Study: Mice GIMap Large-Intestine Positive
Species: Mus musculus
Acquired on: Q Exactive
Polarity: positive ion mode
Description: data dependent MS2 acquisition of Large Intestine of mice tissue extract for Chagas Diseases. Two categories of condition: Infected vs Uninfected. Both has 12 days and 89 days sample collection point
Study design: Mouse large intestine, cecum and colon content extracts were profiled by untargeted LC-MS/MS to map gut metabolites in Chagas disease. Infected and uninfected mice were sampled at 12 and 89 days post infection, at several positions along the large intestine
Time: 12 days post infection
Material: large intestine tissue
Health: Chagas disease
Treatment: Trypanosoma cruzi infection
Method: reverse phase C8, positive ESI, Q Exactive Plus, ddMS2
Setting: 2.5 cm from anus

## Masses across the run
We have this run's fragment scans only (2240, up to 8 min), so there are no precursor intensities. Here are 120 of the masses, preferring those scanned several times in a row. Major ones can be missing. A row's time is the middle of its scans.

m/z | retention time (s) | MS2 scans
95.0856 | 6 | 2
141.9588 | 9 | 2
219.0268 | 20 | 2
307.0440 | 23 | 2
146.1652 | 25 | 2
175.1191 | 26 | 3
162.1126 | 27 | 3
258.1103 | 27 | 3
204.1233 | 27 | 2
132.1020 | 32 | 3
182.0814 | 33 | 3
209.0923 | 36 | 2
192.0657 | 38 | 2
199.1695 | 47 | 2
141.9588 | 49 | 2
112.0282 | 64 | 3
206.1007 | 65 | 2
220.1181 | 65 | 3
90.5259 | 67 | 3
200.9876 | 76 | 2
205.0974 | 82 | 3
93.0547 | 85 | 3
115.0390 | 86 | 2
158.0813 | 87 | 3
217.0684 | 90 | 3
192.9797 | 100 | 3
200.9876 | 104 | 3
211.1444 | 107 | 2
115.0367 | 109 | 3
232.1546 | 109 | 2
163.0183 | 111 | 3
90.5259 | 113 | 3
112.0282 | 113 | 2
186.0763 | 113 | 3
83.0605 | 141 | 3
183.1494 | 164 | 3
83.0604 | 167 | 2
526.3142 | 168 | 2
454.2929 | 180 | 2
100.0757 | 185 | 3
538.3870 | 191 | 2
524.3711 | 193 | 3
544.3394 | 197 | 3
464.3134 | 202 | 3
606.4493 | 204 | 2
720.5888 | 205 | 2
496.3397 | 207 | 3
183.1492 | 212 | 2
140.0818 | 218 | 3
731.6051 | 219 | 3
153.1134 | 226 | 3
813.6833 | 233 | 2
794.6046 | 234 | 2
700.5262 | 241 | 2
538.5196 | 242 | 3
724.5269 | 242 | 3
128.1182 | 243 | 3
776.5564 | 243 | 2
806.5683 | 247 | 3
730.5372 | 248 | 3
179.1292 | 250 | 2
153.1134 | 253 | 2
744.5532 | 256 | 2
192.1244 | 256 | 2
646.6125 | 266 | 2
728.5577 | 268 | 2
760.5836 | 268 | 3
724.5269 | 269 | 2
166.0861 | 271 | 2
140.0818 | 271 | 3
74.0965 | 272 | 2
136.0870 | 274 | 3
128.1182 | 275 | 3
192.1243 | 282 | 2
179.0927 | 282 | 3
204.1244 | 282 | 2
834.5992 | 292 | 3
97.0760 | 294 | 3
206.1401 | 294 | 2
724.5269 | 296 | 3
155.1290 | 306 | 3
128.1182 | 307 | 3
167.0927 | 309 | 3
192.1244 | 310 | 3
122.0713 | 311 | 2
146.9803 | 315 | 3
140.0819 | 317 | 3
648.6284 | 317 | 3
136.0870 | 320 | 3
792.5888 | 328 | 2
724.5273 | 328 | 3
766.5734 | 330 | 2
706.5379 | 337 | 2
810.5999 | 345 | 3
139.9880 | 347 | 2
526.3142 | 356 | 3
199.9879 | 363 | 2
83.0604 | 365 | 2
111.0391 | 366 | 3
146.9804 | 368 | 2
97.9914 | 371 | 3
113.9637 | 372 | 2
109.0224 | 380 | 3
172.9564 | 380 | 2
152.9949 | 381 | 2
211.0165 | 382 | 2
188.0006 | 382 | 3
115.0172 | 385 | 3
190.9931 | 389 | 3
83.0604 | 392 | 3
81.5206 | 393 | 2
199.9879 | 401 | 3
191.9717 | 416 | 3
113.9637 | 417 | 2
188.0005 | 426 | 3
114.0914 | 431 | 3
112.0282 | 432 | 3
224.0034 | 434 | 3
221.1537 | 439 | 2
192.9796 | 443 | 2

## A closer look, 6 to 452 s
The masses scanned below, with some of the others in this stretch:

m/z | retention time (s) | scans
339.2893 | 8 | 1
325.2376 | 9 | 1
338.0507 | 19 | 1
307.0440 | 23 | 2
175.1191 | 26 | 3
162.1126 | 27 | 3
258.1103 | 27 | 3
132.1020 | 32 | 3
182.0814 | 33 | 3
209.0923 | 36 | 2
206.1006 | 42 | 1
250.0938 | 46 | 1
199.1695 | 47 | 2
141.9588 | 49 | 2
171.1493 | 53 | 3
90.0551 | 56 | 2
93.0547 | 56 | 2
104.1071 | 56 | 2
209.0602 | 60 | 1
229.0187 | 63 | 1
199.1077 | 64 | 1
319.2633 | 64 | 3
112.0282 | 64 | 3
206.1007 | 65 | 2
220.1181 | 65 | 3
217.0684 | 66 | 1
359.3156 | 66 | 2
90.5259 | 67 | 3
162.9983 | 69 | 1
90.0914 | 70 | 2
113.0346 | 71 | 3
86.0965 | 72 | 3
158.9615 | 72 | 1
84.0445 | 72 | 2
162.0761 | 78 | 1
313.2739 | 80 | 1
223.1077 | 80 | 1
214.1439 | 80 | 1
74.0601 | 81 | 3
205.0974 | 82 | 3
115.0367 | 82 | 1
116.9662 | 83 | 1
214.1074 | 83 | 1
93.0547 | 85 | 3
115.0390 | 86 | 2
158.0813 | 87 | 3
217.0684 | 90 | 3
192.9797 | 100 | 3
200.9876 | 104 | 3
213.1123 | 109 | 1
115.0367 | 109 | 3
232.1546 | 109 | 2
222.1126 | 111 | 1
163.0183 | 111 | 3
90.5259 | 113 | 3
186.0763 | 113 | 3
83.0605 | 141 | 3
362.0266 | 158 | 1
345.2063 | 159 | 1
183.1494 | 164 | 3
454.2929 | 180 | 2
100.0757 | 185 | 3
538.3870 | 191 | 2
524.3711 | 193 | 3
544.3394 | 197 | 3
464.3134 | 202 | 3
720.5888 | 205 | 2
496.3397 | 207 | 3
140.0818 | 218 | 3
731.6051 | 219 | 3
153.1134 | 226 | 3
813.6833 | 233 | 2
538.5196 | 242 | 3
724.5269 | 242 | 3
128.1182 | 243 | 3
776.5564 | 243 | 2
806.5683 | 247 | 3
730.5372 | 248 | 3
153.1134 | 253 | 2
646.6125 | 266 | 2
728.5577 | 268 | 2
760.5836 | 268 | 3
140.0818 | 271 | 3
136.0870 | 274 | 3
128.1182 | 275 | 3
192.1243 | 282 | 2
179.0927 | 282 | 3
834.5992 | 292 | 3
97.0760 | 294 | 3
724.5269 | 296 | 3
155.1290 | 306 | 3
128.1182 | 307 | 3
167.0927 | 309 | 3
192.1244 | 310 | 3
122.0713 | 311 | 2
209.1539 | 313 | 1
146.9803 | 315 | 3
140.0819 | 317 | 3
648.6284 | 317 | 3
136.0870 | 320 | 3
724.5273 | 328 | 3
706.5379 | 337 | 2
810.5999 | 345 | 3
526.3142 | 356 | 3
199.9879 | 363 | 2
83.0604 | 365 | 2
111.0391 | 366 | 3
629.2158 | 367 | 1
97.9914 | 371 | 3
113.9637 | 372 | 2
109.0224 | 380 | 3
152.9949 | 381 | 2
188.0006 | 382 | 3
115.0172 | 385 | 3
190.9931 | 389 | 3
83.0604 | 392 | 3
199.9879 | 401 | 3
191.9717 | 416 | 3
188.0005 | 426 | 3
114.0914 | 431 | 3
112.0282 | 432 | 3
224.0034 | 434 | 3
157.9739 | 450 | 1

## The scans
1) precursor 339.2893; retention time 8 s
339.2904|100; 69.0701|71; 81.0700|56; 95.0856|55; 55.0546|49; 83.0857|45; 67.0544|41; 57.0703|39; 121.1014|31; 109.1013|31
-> MG 18:1, C21H40O4, [M+H-H2O]+ (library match). The chain is known only by its carbons and double bonds. Belongs to monoacylglycerol.

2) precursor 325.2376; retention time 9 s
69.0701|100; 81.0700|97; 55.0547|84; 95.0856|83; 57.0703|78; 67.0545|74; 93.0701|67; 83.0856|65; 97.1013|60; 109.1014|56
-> Composition C19H33O4+; not identified further. (p = 0.99)

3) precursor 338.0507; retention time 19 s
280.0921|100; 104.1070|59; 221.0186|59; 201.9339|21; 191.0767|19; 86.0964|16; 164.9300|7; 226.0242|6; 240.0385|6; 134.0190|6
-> Small ions: 104.1070 C5H14NO+, 86.0964 C5H12N+. Commonly read as 104.1070 (choline), 86.0964 (leucine or isoleucine immonium), though other structures fit.

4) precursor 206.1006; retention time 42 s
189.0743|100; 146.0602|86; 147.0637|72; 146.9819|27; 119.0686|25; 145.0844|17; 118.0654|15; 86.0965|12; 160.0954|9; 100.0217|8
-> Reads as magnesium adduct ion (MgC8H17NO2Na+). (p = 0.74)

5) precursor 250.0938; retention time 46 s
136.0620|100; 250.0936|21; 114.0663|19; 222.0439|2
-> Best ion formula, uncertain: C10H12N5O3+. Another ion of the same compound would help confirm this. (p = 0.68)

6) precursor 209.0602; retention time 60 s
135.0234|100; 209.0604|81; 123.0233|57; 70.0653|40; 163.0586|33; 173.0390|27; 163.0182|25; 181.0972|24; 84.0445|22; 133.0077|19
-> Losses from the precursor: 2 H2O to 173.0390, C2H6O to 163.0182. Small ions: 84.0445 C4H6NO+, 70.0653 C4H8N+. Commonly read as 84.0445 (glutamate or glutamine fragment), 70.0653 (proline immonium), though other structures fit.

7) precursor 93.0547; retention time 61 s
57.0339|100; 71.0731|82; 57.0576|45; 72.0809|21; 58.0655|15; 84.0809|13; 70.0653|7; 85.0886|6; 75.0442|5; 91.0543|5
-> Losses from the precursor: 2 H2O to 57.0339. Small ions: 75.0442 C3H7O2+, 70.0653 C4H8N+, 58.0655 C3H8N+.

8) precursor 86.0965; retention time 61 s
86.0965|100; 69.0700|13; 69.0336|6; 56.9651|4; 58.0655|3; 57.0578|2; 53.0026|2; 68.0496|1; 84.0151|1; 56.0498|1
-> Losses from the precursor: NH3 to 69.0700, C2H4 to 58.0655. Peaks explained: 69.0700 C5H9+, 58.0655 C3H8N+, 56.0498 C3H6N+. C5H12N+; most likely C5H11N as [M+H]+. No structure assigned. (p = 0.80)

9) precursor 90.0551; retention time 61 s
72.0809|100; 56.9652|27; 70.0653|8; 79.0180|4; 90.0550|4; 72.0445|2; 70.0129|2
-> Composition C3H8NO2+; not identified further. Some main peaks are unassigned, so the spectrum may be mixed.

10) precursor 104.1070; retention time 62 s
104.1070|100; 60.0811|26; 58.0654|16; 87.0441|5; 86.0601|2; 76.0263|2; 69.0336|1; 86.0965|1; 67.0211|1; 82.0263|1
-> Losses from the precursor: C2H6O to 58.0654. Likely Choline, C[N+](C)(C)CCO (C5H14NO, [M]+). (p = 0.77). Class: Organonitrogen compounds.
Possible structures for C5H14NO [M]+ (probability):
Choline, C[N+](C)(C)CCO 0.77
not listed 0.23

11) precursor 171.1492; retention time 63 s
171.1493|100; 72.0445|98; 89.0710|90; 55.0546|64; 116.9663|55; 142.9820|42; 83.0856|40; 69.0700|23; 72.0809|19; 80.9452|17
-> C9H19N2O+; most likely C9H18N2O as [M+H]+. No structure assigned. (p = 0.83).
Possible structures for C9H18N2O [M+H]+ (probability):
3-Cyclohexyl-1,1-dimethylurea, CN(C)C(=O)NC1CCCCC1 0.26
not listed 0.74

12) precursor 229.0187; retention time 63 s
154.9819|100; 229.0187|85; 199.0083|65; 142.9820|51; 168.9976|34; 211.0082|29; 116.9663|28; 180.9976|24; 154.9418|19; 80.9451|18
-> Losses from the precursor: H2O to 211.0082, CH2O to 199.0083, C2H4O2 to 168.9976.

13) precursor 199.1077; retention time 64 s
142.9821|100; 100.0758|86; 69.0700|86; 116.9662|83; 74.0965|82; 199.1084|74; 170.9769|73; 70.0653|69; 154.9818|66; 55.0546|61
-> Losses from the precursor: C5H7NO3 to 70.0653. Best ion formula, uncertain: C9H15N2O3+. (p = 0.79).
Possible structures for C9H14N2O3 [M+H]+ (probability):
Metharbital, CCC1(CC)C(=O)NC(=O)N(C)C1=O 0.10
not listed 0.90

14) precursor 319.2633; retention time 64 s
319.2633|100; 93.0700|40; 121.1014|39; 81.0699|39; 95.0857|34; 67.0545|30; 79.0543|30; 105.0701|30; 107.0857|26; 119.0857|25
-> Small ions: 121.1014 C9H13+, 95.0857 C7H11+, 93.0700 C7H9+, 81.0699 C6H9+, 67.0545 C5H7+.

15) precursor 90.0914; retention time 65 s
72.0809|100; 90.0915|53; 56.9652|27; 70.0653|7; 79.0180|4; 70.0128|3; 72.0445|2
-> Losses from the precursor: H2O to 72.0809. [M+H]+ of C4H11NO; a weak lead is Dimethylethanolamine, CN(C)CCO or something close to it. (p = 0.51). Class: Organonitrogen compounds.
Possible structures for C4H11NO [M+H]+ (probability):
Dimethylethanolamine, CN(C)CCO 0.49
not listed 0.51

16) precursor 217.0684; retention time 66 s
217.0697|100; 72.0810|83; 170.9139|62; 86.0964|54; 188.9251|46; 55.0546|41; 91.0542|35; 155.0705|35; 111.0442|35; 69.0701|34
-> Small ions: 91.0542 C7H7+, 55.0546 C4H7+. Commonly read as 91.0542 (benzyl or tropylium), though other structures fit.

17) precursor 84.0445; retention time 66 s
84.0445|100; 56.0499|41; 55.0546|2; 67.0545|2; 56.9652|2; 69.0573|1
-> Losses from the precursor: CO to 56.0499. C4H6NO+; most likely C4H5NO as [M+H]+. No structure assigned. (p = 0.80)

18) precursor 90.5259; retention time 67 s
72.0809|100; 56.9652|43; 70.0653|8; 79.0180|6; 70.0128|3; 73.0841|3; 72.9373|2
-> No annotation.

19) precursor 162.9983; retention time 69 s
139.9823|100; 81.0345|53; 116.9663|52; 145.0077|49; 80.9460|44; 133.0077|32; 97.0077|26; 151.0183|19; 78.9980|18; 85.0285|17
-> Likely inorganic or metal-containing ion. A better scan would help confirm this. (p = 0.78)

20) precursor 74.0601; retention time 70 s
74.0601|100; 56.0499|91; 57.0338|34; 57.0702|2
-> Losses from the precursor: NH3 to 57.0338, H2O to 56.0499. Assigned product ions: 57.0338 C3H5O+, 56.0499 C3H6N+. Tentatively Aminoacetone, CC(=O)CN (C3H7NO, [M+H]+). (p = 0.52).
Possible structures for C3H7NO [M+H]+ (probability):
Aminoacetone, CC(=O)CN 0.52
not listed 0.48

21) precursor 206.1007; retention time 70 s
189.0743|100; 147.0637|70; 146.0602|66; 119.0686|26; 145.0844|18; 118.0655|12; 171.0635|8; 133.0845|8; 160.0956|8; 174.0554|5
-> Losses from the precursor: NH3 to 189.0743. Composition C11H13N2O2+; not identified further. What was isolated is the M+1 isotope of that ion.

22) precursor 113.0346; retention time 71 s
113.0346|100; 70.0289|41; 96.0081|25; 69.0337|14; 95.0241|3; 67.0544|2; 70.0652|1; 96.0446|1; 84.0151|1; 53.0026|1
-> Losses from the precursor: NH3 to 96.0081, HNCO to 70.0289. Fragment formulas: 96.0081 C4H2NO2+, 95.0241 C4H3N2O+, 70.0289 C3H4NO+. [M+H]+ of C4H4N2O2; a weak lead is Uracil, O=c1cc[nH]c(=O)[nH]1 or something close to it. (p = 0.58). Class: Diazines.
Possible structures for C4H4N2O2 [M+H]+ (probability):
Uracil, O=c1cc[nH]c(=O)[nH]1 0.44
not listed 0.56

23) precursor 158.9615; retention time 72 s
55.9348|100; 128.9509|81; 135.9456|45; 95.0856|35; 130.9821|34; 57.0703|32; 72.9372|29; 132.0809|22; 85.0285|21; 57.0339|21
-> Likely salt cluster ion. A better scan would help confirm this. (p = 0.95)

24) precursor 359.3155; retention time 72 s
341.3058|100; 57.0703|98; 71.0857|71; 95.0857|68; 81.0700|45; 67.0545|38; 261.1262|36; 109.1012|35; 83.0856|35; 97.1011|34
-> Losses from the precursor: H2O to 341.3058. Small ions: 95.0857 C7H11+, 81.0700 C6H9+, 71.0857 C5H11+, 67.0545 C5H7+, 57.0703 C4H9+.

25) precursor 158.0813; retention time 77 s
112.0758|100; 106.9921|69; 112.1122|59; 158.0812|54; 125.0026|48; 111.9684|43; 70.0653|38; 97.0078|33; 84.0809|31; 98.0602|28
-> Losses from the precursor: CH2O2 to 112.0758, C2H4O2 to 98.0602, C2H2O3 to 84.0809. Composition C7H12NO3+; not identified further.

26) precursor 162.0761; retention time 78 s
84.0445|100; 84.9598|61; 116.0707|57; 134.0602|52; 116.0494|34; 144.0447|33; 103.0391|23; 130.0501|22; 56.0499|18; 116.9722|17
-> Losses from the precursor: CH4O to 130.0501, CH2O2 to 116.0707. Tentatively Glutamic acid gamma methyl ester, COC(=O)CCC(N)C(=O)O (C6H11NO4, [M+H]+).

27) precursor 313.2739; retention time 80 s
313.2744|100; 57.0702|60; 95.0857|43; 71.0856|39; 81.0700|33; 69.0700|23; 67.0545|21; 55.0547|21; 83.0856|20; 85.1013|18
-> Probably MG 16:0, C19H38O4, as [M+H-H2O]+. (p = 0.88)

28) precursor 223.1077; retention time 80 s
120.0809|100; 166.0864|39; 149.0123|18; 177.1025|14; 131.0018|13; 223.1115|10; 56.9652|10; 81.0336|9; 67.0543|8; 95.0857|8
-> Losses from the precursor: CH2O2 to 177.1025. Fragments: 177.1025 C10H13N2O+, 166.0864 C9H12NO2+, 120.0809 C8H10N+. [M+H]+ of C11H14N2O3; probably Glycyl-phenylalanine, NCC(=O)NC(Cc1ccccc1)C(=O)O or a near isomer. (p = 0.84) Class: Carboxylic acids and derivatives.

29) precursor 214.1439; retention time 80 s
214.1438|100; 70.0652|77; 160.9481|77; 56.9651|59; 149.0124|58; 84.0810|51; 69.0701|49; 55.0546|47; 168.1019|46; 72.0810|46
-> Losses from the precursor: C2H6O to 168.1019. Best ion formula, uncertain: C11H20NO3+. A better scan would help confirm this.

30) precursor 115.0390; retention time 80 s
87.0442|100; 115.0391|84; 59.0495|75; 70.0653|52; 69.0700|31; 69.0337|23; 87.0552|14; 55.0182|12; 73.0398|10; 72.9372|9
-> Losses from the precursor: CO to 87.0442, CH2O2 to 69.0337, C2H4O2 to 55.0182. Small ions: 87.0442 C4H7O2+, 73.0398 C2H5N2O+, 69.0337 C4H5O+, 59.0495 C3H7O+, 55.0182 C3H3O+.

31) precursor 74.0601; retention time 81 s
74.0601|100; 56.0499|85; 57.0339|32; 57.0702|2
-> Losses from the precursor: NH3 to 57.0339, H2O to 56.0499. Fragment formulas: 57.0339 C3H5O+, 56.0499 C3H6N+. Tentatively Aminoacetone, CC(=O)CN (C3H7NO, [M+H]+). (p = 0.52).
Possible structures for C3H7NO [M+H]+ (probability):
Aminoacetone, CC(=O)CN 0.52
not listed 0.48

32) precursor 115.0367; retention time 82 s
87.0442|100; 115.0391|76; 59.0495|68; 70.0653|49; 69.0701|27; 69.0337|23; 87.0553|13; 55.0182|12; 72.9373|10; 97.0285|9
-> Small ions: 59.0495 C3H7O+.

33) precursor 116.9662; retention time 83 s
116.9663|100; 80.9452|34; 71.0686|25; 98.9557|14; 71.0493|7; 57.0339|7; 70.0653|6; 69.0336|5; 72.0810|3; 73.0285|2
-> Losses from the precursor: H2O to 98.9557, 2 H2O to 80.9452.

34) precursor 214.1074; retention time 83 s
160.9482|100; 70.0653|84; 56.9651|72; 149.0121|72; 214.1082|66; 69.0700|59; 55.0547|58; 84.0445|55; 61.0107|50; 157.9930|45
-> Best ion formula, uncertain: C10H16NO4+.

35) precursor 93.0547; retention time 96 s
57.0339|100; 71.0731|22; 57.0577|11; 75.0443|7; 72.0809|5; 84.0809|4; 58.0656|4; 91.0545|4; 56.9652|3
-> Losses from the precursor: 2 H2O to 57.0339. Likely Glycerol, OCC(O)CO (C3H8O3, [M+H]+). (p = 0.80). Class: Organooxygen compounds.
Possible structures for C3H8O3 [M+H]+ (probability):
Glycerol, OCC(O)CO 0.80
not listed 0.20

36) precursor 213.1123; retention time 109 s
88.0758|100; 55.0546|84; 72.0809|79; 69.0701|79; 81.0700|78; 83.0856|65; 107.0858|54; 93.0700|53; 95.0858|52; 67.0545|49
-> Losses from the precursor: C5H8O4 to 81.0700, C6H10O4 to 67.0545. Small ions: 88.0758 C4H10NO+, 81.0700 C6H9+, 72.0809 C4H10N+, 69.0701 C5H9+, 55.0546 C4H7+.

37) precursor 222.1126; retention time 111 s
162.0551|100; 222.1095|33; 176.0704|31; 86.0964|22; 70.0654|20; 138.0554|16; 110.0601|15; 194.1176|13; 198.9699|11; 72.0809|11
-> Composition C12H16NO3+; not identified further. (p = 0.98)

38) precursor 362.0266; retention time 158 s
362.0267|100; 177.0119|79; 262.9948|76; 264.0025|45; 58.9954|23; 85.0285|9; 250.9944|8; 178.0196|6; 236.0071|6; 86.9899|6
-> Best ion formula, uncertain: C15H12N3O4S2+. (p = 0.51)

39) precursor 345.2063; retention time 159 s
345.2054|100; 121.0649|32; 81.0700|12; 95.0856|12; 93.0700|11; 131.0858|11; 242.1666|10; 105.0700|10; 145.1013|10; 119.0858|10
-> Composition C21H29O4+; not identified further. (p = 1.00) Class: Steroids and steroid derivatives.

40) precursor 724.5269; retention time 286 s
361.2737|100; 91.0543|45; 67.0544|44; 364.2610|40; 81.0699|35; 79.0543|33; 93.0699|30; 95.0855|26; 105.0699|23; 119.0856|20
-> Assigned product ions: 364.2610 C18H39NO4P+, 361.2737 C23H37O3+, 91.0543 C7H7+, 81.0699 C6H9+, 79.0543 C6H7+, 67.0544 C5H7+. Composition C41H75NO7P+; not identified further. (p = 1.00) Class: Glycerophospholipids.

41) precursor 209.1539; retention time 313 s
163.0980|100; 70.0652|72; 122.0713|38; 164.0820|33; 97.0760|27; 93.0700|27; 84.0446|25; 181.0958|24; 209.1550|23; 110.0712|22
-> Small ions: 93.0700 C7H9+.

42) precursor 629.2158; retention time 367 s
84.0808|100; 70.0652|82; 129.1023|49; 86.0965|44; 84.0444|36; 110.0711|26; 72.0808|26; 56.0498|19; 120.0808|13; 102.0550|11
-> Small ions: 129.1023 C6H13N2O+, 86.0965 C5H12N+, 84.0808 C5H10N+, 84.0444 C4H6NO+, 70.0652 C4H8N+. Commonly read as 86.0965 (leucine or isoleucine immonium), 84.0808 (lysine or pipecolate immonium), 84.0444 (glutamate or glutamine fragment), though other structures fit. Ranked ion formulas (unconfirmed): C22H37N4O17+ 0.17.

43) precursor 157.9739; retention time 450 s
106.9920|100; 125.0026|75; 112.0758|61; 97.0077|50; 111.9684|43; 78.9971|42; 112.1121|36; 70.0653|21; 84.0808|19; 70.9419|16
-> Likely inorganic or metal-containing ion. A better scan would help confirm this. (p = 0.78)

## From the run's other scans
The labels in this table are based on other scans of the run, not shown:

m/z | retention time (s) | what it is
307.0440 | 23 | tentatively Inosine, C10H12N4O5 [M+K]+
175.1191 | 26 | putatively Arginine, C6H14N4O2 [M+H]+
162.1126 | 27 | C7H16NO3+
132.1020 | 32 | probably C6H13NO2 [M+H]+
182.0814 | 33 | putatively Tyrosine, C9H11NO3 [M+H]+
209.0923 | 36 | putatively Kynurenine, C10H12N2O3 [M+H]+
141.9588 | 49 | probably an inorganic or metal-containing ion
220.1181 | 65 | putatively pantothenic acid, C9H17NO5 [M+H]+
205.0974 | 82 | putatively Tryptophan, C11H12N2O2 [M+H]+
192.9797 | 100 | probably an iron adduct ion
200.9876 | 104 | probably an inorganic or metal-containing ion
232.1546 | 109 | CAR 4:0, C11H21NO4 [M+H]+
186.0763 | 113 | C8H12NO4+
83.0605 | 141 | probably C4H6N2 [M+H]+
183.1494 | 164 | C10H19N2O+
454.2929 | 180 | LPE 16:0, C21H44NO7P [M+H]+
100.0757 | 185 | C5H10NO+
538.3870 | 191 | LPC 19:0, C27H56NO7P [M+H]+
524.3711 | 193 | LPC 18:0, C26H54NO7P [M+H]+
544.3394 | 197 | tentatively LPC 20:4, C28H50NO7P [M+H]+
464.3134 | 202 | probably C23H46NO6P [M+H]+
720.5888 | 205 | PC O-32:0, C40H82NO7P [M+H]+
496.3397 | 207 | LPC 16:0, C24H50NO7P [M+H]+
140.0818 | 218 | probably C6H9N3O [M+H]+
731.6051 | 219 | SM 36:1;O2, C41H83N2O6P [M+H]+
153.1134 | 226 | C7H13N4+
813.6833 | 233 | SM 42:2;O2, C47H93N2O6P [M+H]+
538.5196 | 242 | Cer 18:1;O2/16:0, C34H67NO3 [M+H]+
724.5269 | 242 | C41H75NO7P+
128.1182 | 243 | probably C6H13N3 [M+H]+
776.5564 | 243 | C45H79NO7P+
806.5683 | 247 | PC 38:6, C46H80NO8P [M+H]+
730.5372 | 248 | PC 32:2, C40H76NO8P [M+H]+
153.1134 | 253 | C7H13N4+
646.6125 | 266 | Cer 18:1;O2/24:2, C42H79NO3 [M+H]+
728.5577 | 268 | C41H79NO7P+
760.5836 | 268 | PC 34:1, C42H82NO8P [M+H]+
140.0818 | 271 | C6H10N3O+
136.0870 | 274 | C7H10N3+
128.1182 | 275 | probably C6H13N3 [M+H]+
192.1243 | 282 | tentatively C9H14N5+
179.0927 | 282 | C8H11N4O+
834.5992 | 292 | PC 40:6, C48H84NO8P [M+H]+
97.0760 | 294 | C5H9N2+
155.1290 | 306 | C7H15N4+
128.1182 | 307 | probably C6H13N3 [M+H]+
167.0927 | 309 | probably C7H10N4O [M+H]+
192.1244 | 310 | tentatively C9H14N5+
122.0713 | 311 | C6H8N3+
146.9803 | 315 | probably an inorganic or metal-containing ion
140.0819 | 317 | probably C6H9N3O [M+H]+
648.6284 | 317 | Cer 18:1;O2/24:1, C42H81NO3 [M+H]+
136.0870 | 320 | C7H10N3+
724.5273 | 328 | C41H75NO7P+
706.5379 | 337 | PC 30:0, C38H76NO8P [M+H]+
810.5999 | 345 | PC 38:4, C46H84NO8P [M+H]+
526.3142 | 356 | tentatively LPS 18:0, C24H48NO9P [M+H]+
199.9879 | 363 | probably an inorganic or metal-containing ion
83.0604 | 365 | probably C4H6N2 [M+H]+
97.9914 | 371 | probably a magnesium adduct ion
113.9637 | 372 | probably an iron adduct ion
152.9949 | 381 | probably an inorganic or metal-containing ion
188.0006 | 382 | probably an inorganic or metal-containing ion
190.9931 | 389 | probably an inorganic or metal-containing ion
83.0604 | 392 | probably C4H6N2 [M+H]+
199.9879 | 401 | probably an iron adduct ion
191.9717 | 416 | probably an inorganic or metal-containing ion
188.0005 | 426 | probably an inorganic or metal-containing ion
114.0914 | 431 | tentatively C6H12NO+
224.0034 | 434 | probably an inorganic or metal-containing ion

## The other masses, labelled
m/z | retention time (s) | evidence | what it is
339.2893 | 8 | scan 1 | putatively MG 18:1, C21H40O4 [M+H-H2O]+
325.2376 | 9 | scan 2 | C19H33O4+
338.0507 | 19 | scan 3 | not assigned
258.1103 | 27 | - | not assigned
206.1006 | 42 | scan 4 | probably a magnesium adduct ion
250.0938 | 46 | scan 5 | tentatively C10H12N5O3+
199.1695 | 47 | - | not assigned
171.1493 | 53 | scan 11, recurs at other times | probably C9H18N2O [M+H]+ (perhaps background, or a peak's tail)
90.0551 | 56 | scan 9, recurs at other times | probably C3H8NO2+ (the spectrum may be mixed) (perhaps background, or a peak's tail)
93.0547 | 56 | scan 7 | not assigned
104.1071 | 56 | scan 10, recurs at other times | likely Choline, C5H14NO [M]+ (perhaps background, or a peak's tail)
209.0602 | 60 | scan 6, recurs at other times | not assigned (perhaps background, or a peak's tail)
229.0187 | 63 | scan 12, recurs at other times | not assigned (perhaps background, or a peak's tail)
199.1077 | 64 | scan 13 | tentatively C9H15N2O3+
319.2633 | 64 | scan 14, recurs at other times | not assigned (perhaps background, or a peak's tail)
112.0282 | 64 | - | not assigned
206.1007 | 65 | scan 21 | perhaps an isotope peak of C11H13N2O2+
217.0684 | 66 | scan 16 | not assigned
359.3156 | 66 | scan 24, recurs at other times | not assigned (perhaps background, or a peak's tail)
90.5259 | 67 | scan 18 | not assigned
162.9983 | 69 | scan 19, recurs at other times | probably an inorganic or metal-containing ion (perhaps background, or a peak's tail)
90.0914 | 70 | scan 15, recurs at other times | tentatively Dimethylethanolamine or an isomer, C4H11NO [M+H]+ (perhaps background, or a peak's tail)
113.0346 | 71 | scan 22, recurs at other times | tentatively Uracil or an isomer, C4H4N2O2 [M+H]+ (perhaps background, or a peak's tail)
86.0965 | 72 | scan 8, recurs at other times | probably C5H11N [M+H]+ (perhaps background, or a peak's tail)
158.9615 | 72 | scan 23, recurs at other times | probably a salt cluster ion (perhaps background, or a peak's tail)
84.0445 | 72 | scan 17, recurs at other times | probably C4H5NO [M+H]+ (perhaps background, or a peak's tail)
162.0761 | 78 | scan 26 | tentatively Glutamic acid gamma methyl ester, C6H11NO4 [M+H]+
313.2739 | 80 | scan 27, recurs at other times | likely MG 16:0, C19H38O4 [M+H-H2O]+ (perhaps background, or a peak's tail)
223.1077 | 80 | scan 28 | likely Glycyl-phenylalanine or an isomer, C11H14N2O3 [M+H]+
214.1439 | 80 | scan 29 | tentatively C11H20NO3+
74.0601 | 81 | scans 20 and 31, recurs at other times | tentatively Aminoacetone, C3H7NO [M+H]+ (perhaps background, or a peak's tail)
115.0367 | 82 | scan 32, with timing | probably [M+Na]+ of the molecule that gives 93.0547 (likely Glycerol)
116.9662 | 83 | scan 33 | not assigned
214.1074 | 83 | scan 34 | tentatively C10H16NO4+
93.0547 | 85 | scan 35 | likely Glycerol, C3H8O3 [M+H]+
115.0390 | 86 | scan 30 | not assigned
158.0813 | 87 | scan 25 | probably C7H12NO3+
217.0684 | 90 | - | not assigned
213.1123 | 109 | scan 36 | not assigned
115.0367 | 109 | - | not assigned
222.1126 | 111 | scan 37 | C12H16NO3+
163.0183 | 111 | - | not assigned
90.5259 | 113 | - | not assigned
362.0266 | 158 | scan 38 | tentatively C15H12N3O4S2+
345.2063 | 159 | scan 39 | C21H29O4+
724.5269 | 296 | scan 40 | C41H75NO7P+
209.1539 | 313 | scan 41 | not assigned
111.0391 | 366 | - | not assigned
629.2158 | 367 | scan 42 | not assigned
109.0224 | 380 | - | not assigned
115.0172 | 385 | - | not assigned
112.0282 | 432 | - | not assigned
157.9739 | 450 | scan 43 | probably an inorganic or metal-containing ion

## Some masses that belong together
- At 85 s, 2 masses probably come from one molecule, likely Glycerol (C3H8O3): 93.0547 [M+H]+ and 115.0367 [M+Na]+.